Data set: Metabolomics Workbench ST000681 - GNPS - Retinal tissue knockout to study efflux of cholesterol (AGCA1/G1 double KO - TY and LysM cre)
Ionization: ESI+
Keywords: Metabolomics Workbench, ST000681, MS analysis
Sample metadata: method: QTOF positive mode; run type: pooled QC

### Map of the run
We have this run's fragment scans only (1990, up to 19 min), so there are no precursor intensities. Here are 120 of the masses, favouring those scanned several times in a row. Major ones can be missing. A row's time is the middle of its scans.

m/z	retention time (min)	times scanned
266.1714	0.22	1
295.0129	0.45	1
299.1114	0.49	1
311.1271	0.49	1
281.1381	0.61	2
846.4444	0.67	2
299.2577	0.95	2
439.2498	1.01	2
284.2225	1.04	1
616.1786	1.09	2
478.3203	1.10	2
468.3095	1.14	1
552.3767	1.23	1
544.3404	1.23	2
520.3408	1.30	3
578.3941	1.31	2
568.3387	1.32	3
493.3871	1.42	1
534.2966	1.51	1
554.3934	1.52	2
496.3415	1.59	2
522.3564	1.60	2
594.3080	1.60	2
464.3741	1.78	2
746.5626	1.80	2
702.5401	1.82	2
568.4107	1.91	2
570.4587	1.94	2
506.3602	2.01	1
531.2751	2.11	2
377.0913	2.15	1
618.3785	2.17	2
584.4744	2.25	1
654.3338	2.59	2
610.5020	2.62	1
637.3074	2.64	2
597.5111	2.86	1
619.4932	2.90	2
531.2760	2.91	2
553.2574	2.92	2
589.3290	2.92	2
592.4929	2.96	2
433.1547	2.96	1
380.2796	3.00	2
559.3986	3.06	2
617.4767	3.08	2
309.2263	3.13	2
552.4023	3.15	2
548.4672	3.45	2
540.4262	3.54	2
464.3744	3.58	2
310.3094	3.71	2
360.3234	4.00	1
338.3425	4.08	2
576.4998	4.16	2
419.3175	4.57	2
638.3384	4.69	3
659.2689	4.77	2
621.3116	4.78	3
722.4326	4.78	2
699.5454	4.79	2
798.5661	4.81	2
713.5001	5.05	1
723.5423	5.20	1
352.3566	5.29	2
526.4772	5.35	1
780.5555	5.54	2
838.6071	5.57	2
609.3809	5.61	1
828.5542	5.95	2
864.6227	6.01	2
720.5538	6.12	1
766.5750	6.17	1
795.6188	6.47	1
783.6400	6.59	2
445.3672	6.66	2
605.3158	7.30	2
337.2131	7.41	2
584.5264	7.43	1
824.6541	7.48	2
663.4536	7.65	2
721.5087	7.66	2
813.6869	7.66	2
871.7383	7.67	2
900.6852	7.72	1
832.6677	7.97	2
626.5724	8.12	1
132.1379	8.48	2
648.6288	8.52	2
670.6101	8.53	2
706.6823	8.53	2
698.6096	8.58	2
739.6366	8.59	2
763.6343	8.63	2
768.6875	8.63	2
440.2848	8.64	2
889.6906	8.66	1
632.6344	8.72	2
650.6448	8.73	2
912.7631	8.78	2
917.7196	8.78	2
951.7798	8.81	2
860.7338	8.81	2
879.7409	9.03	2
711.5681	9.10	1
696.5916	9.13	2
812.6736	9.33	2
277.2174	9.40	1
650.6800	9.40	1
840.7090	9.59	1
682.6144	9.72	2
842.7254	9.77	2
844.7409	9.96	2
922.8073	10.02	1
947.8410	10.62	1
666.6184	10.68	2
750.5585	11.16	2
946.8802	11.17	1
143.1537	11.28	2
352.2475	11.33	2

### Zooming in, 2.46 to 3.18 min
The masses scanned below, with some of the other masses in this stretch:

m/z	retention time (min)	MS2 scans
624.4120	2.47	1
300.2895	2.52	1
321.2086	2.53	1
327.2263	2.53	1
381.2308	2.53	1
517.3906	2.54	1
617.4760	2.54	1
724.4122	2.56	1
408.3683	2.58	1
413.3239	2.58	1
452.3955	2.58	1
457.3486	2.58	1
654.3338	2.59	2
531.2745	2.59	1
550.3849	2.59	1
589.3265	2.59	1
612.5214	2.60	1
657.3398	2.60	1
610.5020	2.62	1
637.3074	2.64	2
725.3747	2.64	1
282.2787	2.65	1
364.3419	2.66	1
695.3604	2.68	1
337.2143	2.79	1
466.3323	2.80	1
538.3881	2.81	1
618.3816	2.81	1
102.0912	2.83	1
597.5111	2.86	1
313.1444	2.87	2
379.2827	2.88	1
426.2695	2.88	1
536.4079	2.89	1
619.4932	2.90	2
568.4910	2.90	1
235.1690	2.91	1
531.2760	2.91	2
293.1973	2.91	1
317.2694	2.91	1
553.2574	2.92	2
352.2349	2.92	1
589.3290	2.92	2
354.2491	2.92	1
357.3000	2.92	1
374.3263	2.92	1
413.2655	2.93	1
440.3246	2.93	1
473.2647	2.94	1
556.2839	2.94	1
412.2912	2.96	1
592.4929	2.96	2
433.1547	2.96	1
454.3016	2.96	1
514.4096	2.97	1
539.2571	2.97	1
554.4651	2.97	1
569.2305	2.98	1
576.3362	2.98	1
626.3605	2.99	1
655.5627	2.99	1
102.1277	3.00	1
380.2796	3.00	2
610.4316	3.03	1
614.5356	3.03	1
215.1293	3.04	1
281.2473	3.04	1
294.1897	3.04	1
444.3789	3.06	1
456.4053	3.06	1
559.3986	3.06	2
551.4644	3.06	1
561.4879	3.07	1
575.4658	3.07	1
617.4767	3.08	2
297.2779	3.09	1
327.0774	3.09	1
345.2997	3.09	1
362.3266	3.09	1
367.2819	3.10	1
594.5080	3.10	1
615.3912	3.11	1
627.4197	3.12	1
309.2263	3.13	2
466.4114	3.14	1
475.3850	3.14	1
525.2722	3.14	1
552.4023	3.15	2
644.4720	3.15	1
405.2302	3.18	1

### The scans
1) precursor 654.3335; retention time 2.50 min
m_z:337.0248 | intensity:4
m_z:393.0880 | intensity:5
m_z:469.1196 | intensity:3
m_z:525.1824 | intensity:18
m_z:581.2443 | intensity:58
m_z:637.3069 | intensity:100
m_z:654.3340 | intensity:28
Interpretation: [M+NH4]+ of C33H50O8P2; best candidate, uncertain: CC(C)(C)c1ccc(OP2(=O)OCC3(CO2)COP(=O)(Oc2ccc(C(C)(C)C)cc2C(C)(C)C)OC3)c(C(C)(C)C)c1.
Assigned peaks: m/z 654.3340 C33H54NO8P2+ (precursor) | m/z 637.3069 C33H51O8P2+ (loss of NH3) | m/z 581.2443 C29H43O8P2+ (loss of C4H11N) | m/z 525.1824 C25H35O8P2+
Ranked candidates for C33H50O8P2 [M+NH4]+: CC(C)(C)c1ccc(OP2(=O)OCC3(CO2)COP(=O)(Oc2ccc(C(C)(C)C)cc2C(C)(C)C)OC3)c(C(C)(C)C)c1: 63% | other: 37%

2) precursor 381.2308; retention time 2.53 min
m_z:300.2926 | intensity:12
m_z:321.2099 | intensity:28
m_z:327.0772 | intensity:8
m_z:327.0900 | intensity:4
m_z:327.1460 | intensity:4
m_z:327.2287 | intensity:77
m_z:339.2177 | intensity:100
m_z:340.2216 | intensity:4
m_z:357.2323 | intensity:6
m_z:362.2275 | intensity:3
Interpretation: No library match. No formula scored well. Precursor loses C2H2O to 339.2177, C2H4O2 to 321.2099.

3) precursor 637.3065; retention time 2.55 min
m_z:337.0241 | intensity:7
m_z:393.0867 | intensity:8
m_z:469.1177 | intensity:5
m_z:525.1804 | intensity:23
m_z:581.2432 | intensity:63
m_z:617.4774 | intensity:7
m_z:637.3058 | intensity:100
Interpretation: Appears at about the same time as scan 1, and the two masses fit one molecule, C33H50O8P2, as [M+NH4]+ there and [M+H]+ here. The ion is then C33H51O8P2+.
Assigned peaks: m/z 637.3058 C33H51O8P2+ (precursor) | m/z 581.2432 C29H43O8P2+ (loss of C4H8) | m/z 525.1804 C25H35O8P2+ | m/z 469.1177 C21H27O8P2+ | m/z 393.0867 C15H23O8P2+

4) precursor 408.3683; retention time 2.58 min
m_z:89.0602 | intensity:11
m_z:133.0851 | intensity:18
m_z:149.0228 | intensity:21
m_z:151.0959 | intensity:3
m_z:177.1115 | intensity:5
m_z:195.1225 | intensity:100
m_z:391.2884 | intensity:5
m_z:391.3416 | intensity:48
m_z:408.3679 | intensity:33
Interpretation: [M+NH4]+ of C22H46O5; a weak lead is 2-[2-[2-(2-tetradecoxyethoxy)ethoxy]ethoxy]ethanol, CCCCCCCCCCCCCCOCCOCCOCCOCCO or something close to it. Likely class: Organooxygen compounds.
Assigned peaks: m/z 408.3679 C22H50NO5+ (precursor) | m/z 391.3416 C22H47O5+ (loss of NH3) | m/z 195.1225 C8H19O5+

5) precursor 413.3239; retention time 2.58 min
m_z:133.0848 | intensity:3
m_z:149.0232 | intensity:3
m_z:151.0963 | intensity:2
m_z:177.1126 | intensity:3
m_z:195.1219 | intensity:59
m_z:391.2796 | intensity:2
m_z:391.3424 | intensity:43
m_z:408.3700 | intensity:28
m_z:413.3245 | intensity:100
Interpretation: Elutes with scan 4, and together they fit one molecule, C22H46O5, as [M+NH4]+ there and [M+Na]+ here. The ion is then C22H46NaO5+.

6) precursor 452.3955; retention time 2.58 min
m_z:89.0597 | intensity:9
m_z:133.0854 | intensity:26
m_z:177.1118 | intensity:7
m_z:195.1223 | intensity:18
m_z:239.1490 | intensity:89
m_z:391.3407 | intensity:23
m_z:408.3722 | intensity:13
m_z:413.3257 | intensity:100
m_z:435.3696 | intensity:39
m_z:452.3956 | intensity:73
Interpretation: Ion C24H54NO6+, likely [M+NH4]+ of C24H50O6; structure open. Likely class: Organooxygen compounds.
Assigned peaks: m/z 452.3956 C24H54NO6+ (precursor) | m/z 435.3696 C24H51O6+ (loss of NH3) | m/z 391.3407 C22H47O5+ (loss of C2H7NO) | m/z 239.1490 C10H23O6+ | m/z 195.1223 C8H19O5+
Ranked candidates for C24H50O6 [M+NH4]+: CCCCCCCCCCCCCCOCCOCCOCCOCCOCCO: 49% | other: 51%

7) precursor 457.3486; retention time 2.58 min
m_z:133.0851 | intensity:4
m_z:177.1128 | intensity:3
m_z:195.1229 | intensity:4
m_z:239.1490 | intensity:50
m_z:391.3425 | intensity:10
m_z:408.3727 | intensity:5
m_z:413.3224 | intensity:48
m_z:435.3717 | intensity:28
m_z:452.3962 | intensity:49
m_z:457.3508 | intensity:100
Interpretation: Elutes with scan 6, and together they fit one molecule, C24H50O6, as [M+NH4]+ there and [M+Na]+ here. The ion is then C24H50NaO6+.
Assigned peaks: m/z 457.3508 C24H50NaO6+ (precursor) | m/z 413.3224 C22H46NaO5+ (loss of C2H4O) | m/z 391.3425 C22H47O5+ (loss of C2H3NaO) | m/z 239.1490 C10H23O6+ | m/z 195.1229 C8H19O5+
Ranked candidates for C24H50O6 [M+Na]+: CCCCCCCCCCCCCCOCCOCCOCCOCCOCCO: 50% | other: 50%

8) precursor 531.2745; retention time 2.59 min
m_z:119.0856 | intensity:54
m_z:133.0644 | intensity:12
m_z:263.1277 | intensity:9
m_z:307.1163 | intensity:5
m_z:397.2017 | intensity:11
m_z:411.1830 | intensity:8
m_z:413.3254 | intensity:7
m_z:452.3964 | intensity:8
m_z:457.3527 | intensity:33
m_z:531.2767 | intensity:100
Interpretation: Best ion formula, uncertain: C33H39O6+. Another ion of the same compound would help confirm this.
Assigned peaks: m/z 531.2767 C33H39O6+ (precursor) | m/z 397.2017 C24H29O5+ | m/z 307.1163 C16H19O6+ | m/z 263.1277 C15H19O4+ | m/z 133.0644 C9H9O+ | m/z 119.0856 C9H11+

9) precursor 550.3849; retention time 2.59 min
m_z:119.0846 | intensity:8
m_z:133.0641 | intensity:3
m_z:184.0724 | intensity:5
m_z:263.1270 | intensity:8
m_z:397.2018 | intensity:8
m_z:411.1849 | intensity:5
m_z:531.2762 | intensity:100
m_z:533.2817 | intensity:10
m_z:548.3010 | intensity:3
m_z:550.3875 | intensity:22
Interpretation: Best ion formula, uncertain: C28H57NO7P+. Much of the strong signal is not assigned to this ion.

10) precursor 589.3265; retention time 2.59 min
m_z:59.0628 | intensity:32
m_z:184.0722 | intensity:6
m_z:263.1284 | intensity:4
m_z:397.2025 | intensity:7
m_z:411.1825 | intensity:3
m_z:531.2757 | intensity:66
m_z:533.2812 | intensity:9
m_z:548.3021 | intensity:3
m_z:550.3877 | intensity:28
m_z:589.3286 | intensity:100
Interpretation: Best ion formula, uncertain: C35H45N2O6+. Another ion of the same compound would help confirm this.

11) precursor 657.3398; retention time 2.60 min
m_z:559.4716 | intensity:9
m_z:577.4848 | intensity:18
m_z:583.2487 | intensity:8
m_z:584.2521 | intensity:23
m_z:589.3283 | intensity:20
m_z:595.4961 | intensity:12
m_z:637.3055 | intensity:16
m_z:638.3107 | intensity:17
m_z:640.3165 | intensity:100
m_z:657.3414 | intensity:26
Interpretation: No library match. Formula candidates: C39H46N4NaO4+, score 0.70; C32H53N2O10S+, score 0.19. Top candidate: [M+Na]+ of C39H46N4O4. If C39H46N4NaO4+: fragment formulas: 640.3165 C39H43N3NaO4+, 584.2521 C35H35N3NaO4+.

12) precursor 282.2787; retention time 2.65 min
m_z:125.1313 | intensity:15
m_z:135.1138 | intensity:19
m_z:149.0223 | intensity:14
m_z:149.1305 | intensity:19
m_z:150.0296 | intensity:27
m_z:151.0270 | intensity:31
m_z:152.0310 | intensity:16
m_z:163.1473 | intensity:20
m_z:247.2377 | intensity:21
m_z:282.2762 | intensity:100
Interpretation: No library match. No formula scored well. Fragments with one fitting formula: 125.1313 C9H17+.

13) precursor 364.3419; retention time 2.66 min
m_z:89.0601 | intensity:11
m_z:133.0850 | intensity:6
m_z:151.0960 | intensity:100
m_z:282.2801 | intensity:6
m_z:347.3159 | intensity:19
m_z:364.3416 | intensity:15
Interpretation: [M+NH4]+ of C20H42O4; a weak lead is 2-[2-(2-tetradecoxyethoxy)ethoxy]ethanol, CCCCCCCCCCCCCCOCCOCCOCCO or something close to it. Likely class: Organooxygen compounds.
Assigned peaks: m/z 364.3416 C20H46NO4+ (precursor) | m/z 347.3159 C20H43O4+ (loss of NH3) | m/z 282.2801 C18H36NO+ | m/z 151.0960 C6H15O4+

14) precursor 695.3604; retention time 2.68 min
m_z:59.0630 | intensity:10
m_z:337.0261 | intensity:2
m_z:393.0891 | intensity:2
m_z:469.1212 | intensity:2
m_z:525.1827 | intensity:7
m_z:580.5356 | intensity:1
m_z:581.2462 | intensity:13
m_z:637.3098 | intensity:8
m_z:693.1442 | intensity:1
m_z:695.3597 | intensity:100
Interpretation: Best ion formula, uncertain: C35H57N2O8P2+. Another ion of the same compound would help confirm this.
Assigned peaks: m/z 695.3597 C35H57N2O8P2+ (precursor) | m/z 581.2462 C32H41NO5P2+• | m/z 525.1827 C25H35O8P2+ | m/z 393.0891 C18H21NO5P2+•

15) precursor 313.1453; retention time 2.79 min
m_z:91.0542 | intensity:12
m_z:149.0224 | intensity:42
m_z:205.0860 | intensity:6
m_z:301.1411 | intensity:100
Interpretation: Likely Benzyl butyl phthalate, CCCCOC(=O)c1ccccc1C(=O)OCc1ccccc1 or a close isomer (C19H20O4, [M+H]+).
Assigned peaks: m/z 205.0860 C12H13O3+ | m/z 149.0224 C8H5O3+ | m/z 91.0542 C7H7+
Ranked candidates for C19H20O4 [M+H]+: Benzyl butyl phthalate, CCCCOC(=O)c1ccccc1C(=O)OCc1ccccc1: 22% | other: 78%

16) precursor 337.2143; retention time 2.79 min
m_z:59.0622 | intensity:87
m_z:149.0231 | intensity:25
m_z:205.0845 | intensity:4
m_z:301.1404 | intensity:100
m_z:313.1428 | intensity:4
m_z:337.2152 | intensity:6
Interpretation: Likely metal adduct ion.

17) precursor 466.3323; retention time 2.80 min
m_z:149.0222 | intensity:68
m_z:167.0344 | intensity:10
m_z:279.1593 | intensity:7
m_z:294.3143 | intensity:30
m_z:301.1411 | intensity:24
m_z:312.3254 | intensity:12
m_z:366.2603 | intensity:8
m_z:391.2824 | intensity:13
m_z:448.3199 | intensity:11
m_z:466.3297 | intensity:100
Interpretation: Ion C23H49NO6P+, likely [M+H]+ of C23H48NO6P; structure open.
Assigned peaks: m/z 466.3297 C23H49NO6P+ (precursor) | m/z 448.3199 C23H47NO5P+ (loss of H2O) | m/z 312.3254 C20H42NO+ | m/z 294.3143 C20H40N+ | m/z 149.0222 C8H5O3+

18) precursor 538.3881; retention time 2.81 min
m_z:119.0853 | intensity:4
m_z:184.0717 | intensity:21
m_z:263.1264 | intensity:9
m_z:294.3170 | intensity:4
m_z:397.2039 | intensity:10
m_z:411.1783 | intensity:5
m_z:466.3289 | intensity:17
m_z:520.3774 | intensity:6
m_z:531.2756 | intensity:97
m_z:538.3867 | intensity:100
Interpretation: Ion formula C27H57NO7P+; adduct and structure open.

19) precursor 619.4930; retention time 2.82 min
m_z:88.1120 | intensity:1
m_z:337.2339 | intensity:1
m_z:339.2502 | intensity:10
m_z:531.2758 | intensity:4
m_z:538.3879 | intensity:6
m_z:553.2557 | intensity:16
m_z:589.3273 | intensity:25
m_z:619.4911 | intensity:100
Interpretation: Best ion formula, uncertain: C36H68NaO6+. Another ion of the same compound would help confirm this.

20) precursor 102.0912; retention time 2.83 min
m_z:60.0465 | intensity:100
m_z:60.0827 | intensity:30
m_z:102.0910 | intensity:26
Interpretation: Best ion formula, uncertain: C5H12NO+.

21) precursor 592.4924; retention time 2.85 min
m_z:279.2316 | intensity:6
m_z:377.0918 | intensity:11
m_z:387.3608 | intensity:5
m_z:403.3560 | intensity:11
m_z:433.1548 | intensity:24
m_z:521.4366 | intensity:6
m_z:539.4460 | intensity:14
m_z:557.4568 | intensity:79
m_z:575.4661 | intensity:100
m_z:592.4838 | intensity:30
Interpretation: Ion C36H66NO5+, likely [M+NH4]+ of C36H62O5; structure open.
Assigned peaks: m/z 575.4661 C36H63O5+ (loss of NH3) | m/z 557.4568 C36H61O4+ (loss of H2O + NH3) | m/z 539.4460 C36H59O3+ (loss of 2 H2O + NH3) | m/z 521.4366 C36H57O2+ | m/z 403.3560 C27H47O2+ | m/z 387.3608 C27H47O+ | m/z 279.2316 C18H31O2+

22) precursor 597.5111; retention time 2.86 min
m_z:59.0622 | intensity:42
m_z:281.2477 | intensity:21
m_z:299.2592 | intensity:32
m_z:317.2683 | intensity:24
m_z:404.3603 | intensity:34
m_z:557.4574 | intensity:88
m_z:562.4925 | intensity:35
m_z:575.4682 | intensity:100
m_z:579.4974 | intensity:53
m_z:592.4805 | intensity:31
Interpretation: Best ion formula, uncertain: C36H69O6+.

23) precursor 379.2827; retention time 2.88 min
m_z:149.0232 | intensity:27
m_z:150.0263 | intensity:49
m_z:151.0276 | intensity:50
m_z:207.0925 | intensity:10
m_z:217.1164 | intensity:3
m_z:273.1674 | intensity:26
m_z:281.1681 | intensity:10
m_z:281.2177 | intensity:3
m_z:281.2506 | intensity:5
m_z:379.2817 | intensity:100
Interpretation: Best ion formula, uncertain: C21H40NaO4+. Another ion of the same compound would help confirm this.

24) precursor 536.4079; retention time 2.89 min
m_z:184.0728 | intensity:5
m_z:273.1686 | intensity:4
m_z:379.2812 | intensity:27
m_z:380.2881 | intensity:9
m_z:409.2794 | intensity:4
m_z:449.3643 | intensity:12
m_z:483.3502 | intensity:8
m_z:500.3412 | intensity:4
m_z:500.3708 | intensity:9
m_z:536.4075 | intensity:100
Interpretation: Best ion formula, uncertain: C28H59NO6P+.

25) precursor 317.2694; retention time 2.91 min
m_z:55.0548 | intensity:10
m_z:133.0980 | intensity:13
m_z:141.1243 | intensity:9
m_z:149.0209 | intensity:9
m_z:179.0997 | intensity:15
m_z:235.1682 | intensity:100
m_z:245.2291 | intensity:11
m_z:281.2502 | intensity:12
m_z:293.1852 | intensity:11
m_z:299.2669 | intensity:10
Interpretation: Best ion formula, uncertain: C18H37O4+. This scan alone may not settle the call. Much of the strong signal is not assigned to this ion.

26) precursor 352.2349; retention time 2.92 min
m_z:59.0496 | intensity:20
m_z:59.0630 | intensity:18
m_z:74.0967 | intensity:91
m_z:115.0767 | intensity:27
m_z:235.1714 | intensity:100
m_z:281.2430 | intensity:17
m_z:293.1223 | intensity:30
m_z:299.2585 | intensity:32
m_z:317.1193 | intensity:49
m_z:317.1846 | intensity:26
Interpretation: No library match. No formula scored well. Fragments with one fitting formula: 74.0967 C4H12N+, 59.0496 C3H7O+.

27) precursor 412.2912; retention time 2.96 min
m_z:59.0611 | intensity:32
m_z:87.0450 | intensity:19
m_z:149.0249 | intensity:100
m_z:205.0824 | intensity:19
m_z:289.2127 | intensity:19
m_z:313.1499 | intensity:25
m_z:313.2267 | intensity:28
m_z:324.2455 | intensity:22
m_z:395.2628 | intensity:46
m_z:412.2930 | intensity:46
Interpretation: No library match. No formula scored well. Precursor loses NH3 to 395.2628. Fragments with one fitting formula: 59.0611 C2H7N2+.

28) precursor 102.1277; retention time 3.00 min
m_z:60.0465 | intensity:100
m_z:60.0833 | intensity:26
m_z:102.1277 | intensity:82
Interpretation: Best ion formula, uncertain: C6H16N+. Much of the strong signal is not assigned to this ion.

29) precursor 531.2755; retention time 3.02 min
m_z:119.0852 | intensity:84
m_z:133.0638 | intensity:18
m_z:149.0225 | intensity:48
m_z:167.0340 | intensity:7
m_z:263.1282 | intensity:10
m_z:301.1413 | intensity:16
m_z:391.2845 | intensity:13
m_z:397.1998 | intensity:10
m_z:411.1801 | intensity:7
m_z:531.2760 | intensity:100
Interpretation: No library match. Formula candidates: C29H40KN4O3+, score 0.40. Fragments with one fitting formula: 119.0852 C9H11+.

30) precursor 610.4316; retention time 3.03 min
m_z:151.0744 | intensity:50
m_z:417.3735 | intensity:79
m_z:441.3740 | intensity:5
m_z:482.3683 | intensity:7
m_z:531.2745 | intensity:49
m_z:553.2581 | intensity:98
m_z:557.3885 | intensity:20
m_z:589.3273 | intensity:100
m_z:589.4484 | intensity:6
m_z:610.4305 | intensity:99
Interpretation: Ion C34H60NO8+, likely [M+NH4]+ of C34H56O8; structure open.

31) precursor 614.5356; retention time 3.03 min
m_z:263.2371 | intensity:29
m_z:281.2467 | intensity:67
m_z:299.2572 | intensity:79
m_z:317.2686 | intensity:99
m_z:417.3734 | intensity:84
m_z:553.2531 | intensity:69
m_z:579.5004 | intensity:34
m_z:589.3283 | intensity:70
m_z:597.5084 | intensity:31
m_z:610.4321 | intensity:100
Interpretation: Best ion formula, uncertain: C36H72NO6+. This scan alone may not settle the call.

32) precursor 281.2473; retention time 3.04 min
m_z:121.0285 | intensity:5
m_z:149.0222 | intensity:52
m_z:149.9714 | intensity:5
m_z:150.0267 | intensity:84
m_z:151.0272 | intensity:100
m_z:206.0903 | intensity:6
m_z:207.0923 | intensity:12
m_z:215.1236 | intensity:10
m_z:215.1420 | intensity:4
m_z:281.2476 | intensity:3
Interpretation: Best ion formula, uncertain: C18H33O2+. Another ion of the same compound would help confirm this. Much of the strong signal is not assigned to this ion.

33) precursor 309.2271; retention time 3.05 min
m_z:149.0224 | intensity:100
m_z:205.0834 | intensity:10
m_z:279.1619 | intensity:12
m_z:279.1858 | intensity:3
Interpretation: Best ion formula, uncertain: C15H33O6+. The call may need more than this one scan.

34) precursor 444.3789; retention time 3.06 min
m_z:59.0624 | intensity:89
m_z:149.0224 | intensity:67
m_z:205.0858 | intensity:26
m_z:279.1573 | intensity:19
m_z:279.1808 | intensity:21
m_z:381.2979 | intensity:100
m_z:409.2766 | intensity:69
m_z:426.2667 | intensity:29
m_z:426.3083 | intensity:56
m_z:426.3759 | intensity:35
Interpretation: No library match. No formula scored well.

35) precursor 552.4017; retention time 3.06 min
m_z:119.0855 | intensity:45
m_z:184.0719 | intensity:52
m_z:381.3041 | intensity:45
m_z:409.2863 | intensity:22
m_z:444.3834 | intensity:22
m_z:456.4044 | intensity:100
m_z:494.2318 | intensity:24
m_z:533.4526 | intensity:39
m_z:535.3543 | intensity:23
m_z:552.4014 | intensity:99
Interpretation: Tentatively the lipid PC O-20:0 (C28H58NO7P, [M+H]+).

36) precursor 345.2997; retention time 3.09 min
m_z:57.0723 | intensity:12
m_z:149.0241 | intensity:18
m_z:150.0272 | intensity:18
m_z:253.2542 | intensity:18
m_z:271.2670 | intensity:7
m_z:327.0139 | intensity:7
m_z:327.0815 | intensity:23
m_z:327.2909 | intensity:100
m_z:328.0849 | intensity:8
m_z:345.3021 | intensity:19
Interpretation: Tentatively the lipid MG 17:0 (C20H40O4, [M+H]+).
Assigned peaks: m/z 345.3021 C20H41O4+ (precursor) | m/z 327.2909 C20H39O3+ (loss of H2O)

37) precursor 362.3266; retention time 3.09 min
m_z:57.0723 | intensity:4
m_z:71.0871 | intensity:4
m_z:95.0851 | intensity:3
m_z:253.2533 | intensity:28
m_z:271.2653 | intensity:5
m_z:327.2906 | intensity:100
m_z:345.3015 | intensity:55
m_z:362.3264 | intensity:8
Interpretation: Appears at about the same time as scan 36, and the two masses fit one molecule, C20H40O4, as [M+H]+ there and [M+NH4]+ here. Probably MG 17:0, C20H40O4, as [M+NH4]+.
Assigned peaks: m/z 362.3264 C20H44NO4+ (precursor) | m/z 345.3015 C20H41O4+ (loss of NH3) | m/z 327.2906 C20H39O3+ (loss of H2O + NH3) | m/z 253.2533 C17H33O+

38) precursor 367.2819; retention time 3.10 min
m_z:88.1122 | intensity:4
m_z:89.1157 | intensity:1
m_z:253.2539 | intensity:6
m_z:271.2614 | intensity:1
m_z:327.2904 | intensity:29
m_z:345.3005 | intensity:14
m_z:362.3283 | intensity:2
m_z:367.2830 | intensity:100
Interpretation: Elutes with scan 37, and the two masses fit one molecule, C20H40O4, as [M+NH4]+ there and [M+Na]+ here. The ion is then C20H40NaO4+.
Assigned peaks: m/z 367.2830 C20H40NaO4+ (precursor) | m/z 327.2904 C20H39O3+ (loss of HNaO) | m/z 271.2614 C17H35O2+ (loss of C3H5NaO2)

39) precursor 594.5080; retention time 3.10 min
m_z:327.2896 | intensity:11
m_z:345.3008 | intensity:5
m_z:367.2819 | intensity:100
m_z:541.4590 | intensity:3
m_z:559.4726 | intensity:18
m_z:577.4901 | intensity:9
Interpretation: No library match. Formula candidates: C36H68NO5+, score 0.53. Top candidate: [M+NH4]+ of C36H64O5. If C36H68NO5+: assigned ions: 559.4726 C36H63O4+, 367.2819 C22H39O4+, 345.3008 C20H41O4+, 327.2896 C20H39O3+.

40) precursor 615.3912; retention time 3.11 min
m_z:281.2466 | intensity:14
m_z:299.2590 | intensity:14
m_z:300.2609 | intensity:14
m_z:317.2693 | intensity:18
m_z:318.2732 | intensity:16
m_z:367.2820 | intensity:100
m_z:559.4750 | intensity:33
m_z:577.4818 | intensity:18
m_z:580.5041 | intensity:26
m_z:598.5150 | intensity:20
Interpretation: Comes out with scan 30, and the two masses fit one molecule, C34H56O8, as [M+NH4]+ there and [M+Na]+ here. So this ion is probably C34H56NaO8+.
Assigned peaks: m/z 317.2693 C18H37O4+ | m/z 299.2590 C18H35O3+ | m/z 281.2466 C18H33O2+

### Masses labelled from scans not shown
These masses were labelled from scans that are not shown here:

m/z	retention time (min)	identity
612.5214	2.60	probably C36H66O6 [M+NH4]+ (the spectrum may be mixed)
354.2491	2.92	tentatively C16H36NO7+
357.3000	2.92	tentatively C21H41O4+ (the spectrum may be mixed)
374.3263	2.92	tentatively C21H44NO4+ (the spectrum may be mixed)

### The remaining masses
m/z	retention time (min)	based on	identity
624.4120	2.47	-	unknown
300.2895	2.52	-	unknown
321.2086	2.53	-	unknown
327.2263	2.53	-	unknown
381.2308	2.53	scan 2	unknown
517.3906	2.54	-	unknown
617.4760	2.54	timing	probably [M+Na]+ of the molecule that gives 612.5214 (C36H66O6)
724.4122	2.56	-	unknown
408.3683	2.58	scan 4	tentatively 2-[2-[2-(2-tetradecoxyethoxy)ethoxy]ethoxy]ethanol or an isomer, C22H46O5 [M+NH4]+, usually a lab contaminant
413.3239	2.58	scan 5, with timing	probably [M+Na]+ of the molecule that gives 408.3683 (C22H46O5), usually a lab contaminant
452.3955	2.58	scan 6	probably C24H50O6 [M+NH4]+
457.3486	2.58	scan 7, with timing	probably [M+Na]+ of the molecule that gives 452.3955 (C24H50O6)
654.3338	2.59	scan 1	tentatively CC(C)(C)c1ccc(OP2(=O)OCC3(CO2)COP(=O)(Oc2ccc(C(C)(C)C)cc2C(C)(C)C)OC3)c(C(C)(C)C)c1, C33H50O8P2 [M+NH4]+, usually a lab contaminant
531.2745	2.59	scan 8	tentatively C33H39O6+
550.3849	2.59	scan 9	tentatively C28H57NO7P+ (the spectrum may be mixed)
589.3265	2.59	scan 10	tentatively C35H45N2O6+
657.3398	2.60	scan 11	unknown
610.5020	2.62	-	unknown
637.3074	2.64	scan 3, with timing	probably [M+H]+ of the molecule that gives 654.3338 (C33H50O8P2), usually a lab contaminant
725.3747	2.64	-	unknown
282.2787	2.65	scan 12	unknown
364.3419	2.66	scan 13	tentatively 2-[2-(2-tetradecoxyethoxy)ethoxy]ethanol or an isomer, C20H42O4 [M+NH4]+, usually a lab contaminant
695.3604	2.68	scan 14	tentatively C35H57N2O8P2+
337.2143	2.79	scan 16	probably a metal adduct ion
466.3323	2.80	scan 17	probably C23H48NO6P [M+H]+
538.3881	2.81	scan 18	probably C27H57NO7P+
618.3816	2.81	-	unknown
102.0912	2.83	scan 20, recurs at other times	tentatively C5H12NO+ (perhaps background, or a peak's tail)
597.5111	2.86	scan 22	tentatively C36H69O6+
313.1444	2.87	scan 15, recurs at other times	likely Benzyl butyl phthalate or an isomer, C19H20O4 [M+H]+, usually a lab contaminant (perhaps background, or a peak's tail)
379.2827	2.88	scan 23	tentatively C21H40NaO4+
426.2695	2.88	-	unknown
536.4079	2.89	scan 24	tentatively C28H59NO6P+
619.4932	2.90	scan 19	tentatively C36H68NaO6+
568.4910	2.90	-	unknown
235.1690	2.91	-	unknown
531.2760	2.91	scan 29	unknown
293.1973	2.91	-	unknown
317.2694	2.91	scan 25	tentatively C18H37O4+ (the spectrum may be mixed)
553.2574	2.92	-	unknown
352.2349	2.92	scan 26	unknown
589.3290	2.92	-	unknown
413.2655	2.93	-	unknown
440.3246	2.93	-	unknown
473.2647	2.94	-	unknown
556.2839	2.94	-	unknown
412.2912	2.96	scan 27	unknown
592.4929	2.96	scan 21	probably C36H62O5 [M+NH4]+
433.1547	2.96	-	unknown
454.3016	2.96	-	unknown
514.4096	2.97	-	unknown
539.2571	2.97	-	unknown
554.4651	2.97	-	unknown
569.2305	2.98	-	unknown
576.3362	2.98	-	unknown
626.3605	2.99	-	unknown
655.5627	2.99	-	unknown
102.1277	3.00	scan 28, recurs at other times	tentatively C6H16N+ (the spectrum may be mixed) (perhaps background, or a peak's tail)
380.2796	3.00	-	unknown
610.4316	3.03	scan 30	probably C34H56O8 [M+NH4]+
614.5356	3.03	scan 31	tentatively C36H72NO6+
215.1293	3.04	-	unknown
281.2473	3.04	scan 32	tentatively C18H33O2+ (the spectrum may be mixed)
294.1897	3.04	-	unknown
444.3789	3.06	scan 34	unknown
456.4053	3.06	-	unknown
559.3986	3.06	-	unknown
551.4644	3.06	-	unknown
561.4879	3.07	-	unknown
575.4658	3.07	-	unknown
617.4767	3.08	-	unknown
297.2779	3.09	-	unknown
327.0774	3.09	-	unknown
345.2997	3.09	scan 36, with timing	probably [M+H]+ of the molecule that gives 362.3266 (likely MG 17:0)
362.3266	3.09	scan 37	likely MG 17:0, C20H40O4 [M+NH4]+
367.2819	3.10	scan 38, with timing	probably [M+Na]+ of the molecule that gives 362.3266 (likely MG 17:0)
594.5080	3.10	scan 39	unknown
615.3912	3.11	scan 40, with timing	probably [M+Na]+ of the molecule that gives 610.4316 (C34H56O8)
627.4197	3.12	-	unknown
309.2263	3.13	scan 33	tentatively C15H33O6+
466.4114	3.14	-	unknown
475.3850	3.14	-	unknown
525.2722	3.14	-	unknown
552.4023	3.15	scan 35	tentatively PC O-20:0, C28H58NO7P [M+H]+
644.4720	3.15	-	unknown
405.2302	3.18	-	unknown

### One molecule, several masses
- At 2.58 min, 2 masses probably come from one molecule, tentatively 2-[2-[2-(2-tetradecoxyethoxy)ethoxy]ethoxy]ethanol or an isomer (C22H46O5), usually a lab contaminant: 408.3683 [M+NH4]+ and 413.3239 [M+Na]+.
- At 2.58 min, 2 masses probably come from one molecule, C24H50O6: 452.3955 [M+NH4]+ and 457.3486 [M+Na]+.
- At 2.59 min, 2 masses probably come from one molecule, tentatively CC(C)(C)c1ccc(OP2(=O)OCC3(CO2)COP(=O)(Oc2ccc(C(C)(C)C)cc2C(C)(C)C)OC3)c(C(C)(C)C)c1 (C33H50O8P2), usually a lab contaminant: 654.3338 [M+NH4]+ and 637.3074 [M+H]+.
- At 2.60 min, 2 masses probably come from one molecule, C36H66O6: 612.5214 [M+NH4]+ and 617.4760 [M+Na]+.
- At 3.03 min, 2 masses probably come from one molecule, C34H56O8: 610.4316 [M+NH4]+ and 615.3912 [M+Na]+.
- At 3.09 min, 3 masses probably come from one molecule, likely MG 17:0 (C20H40O4): 362.3266 [M+NH4]+, 345.2997 [M+H]+ and 367.2819 [M+Na]+.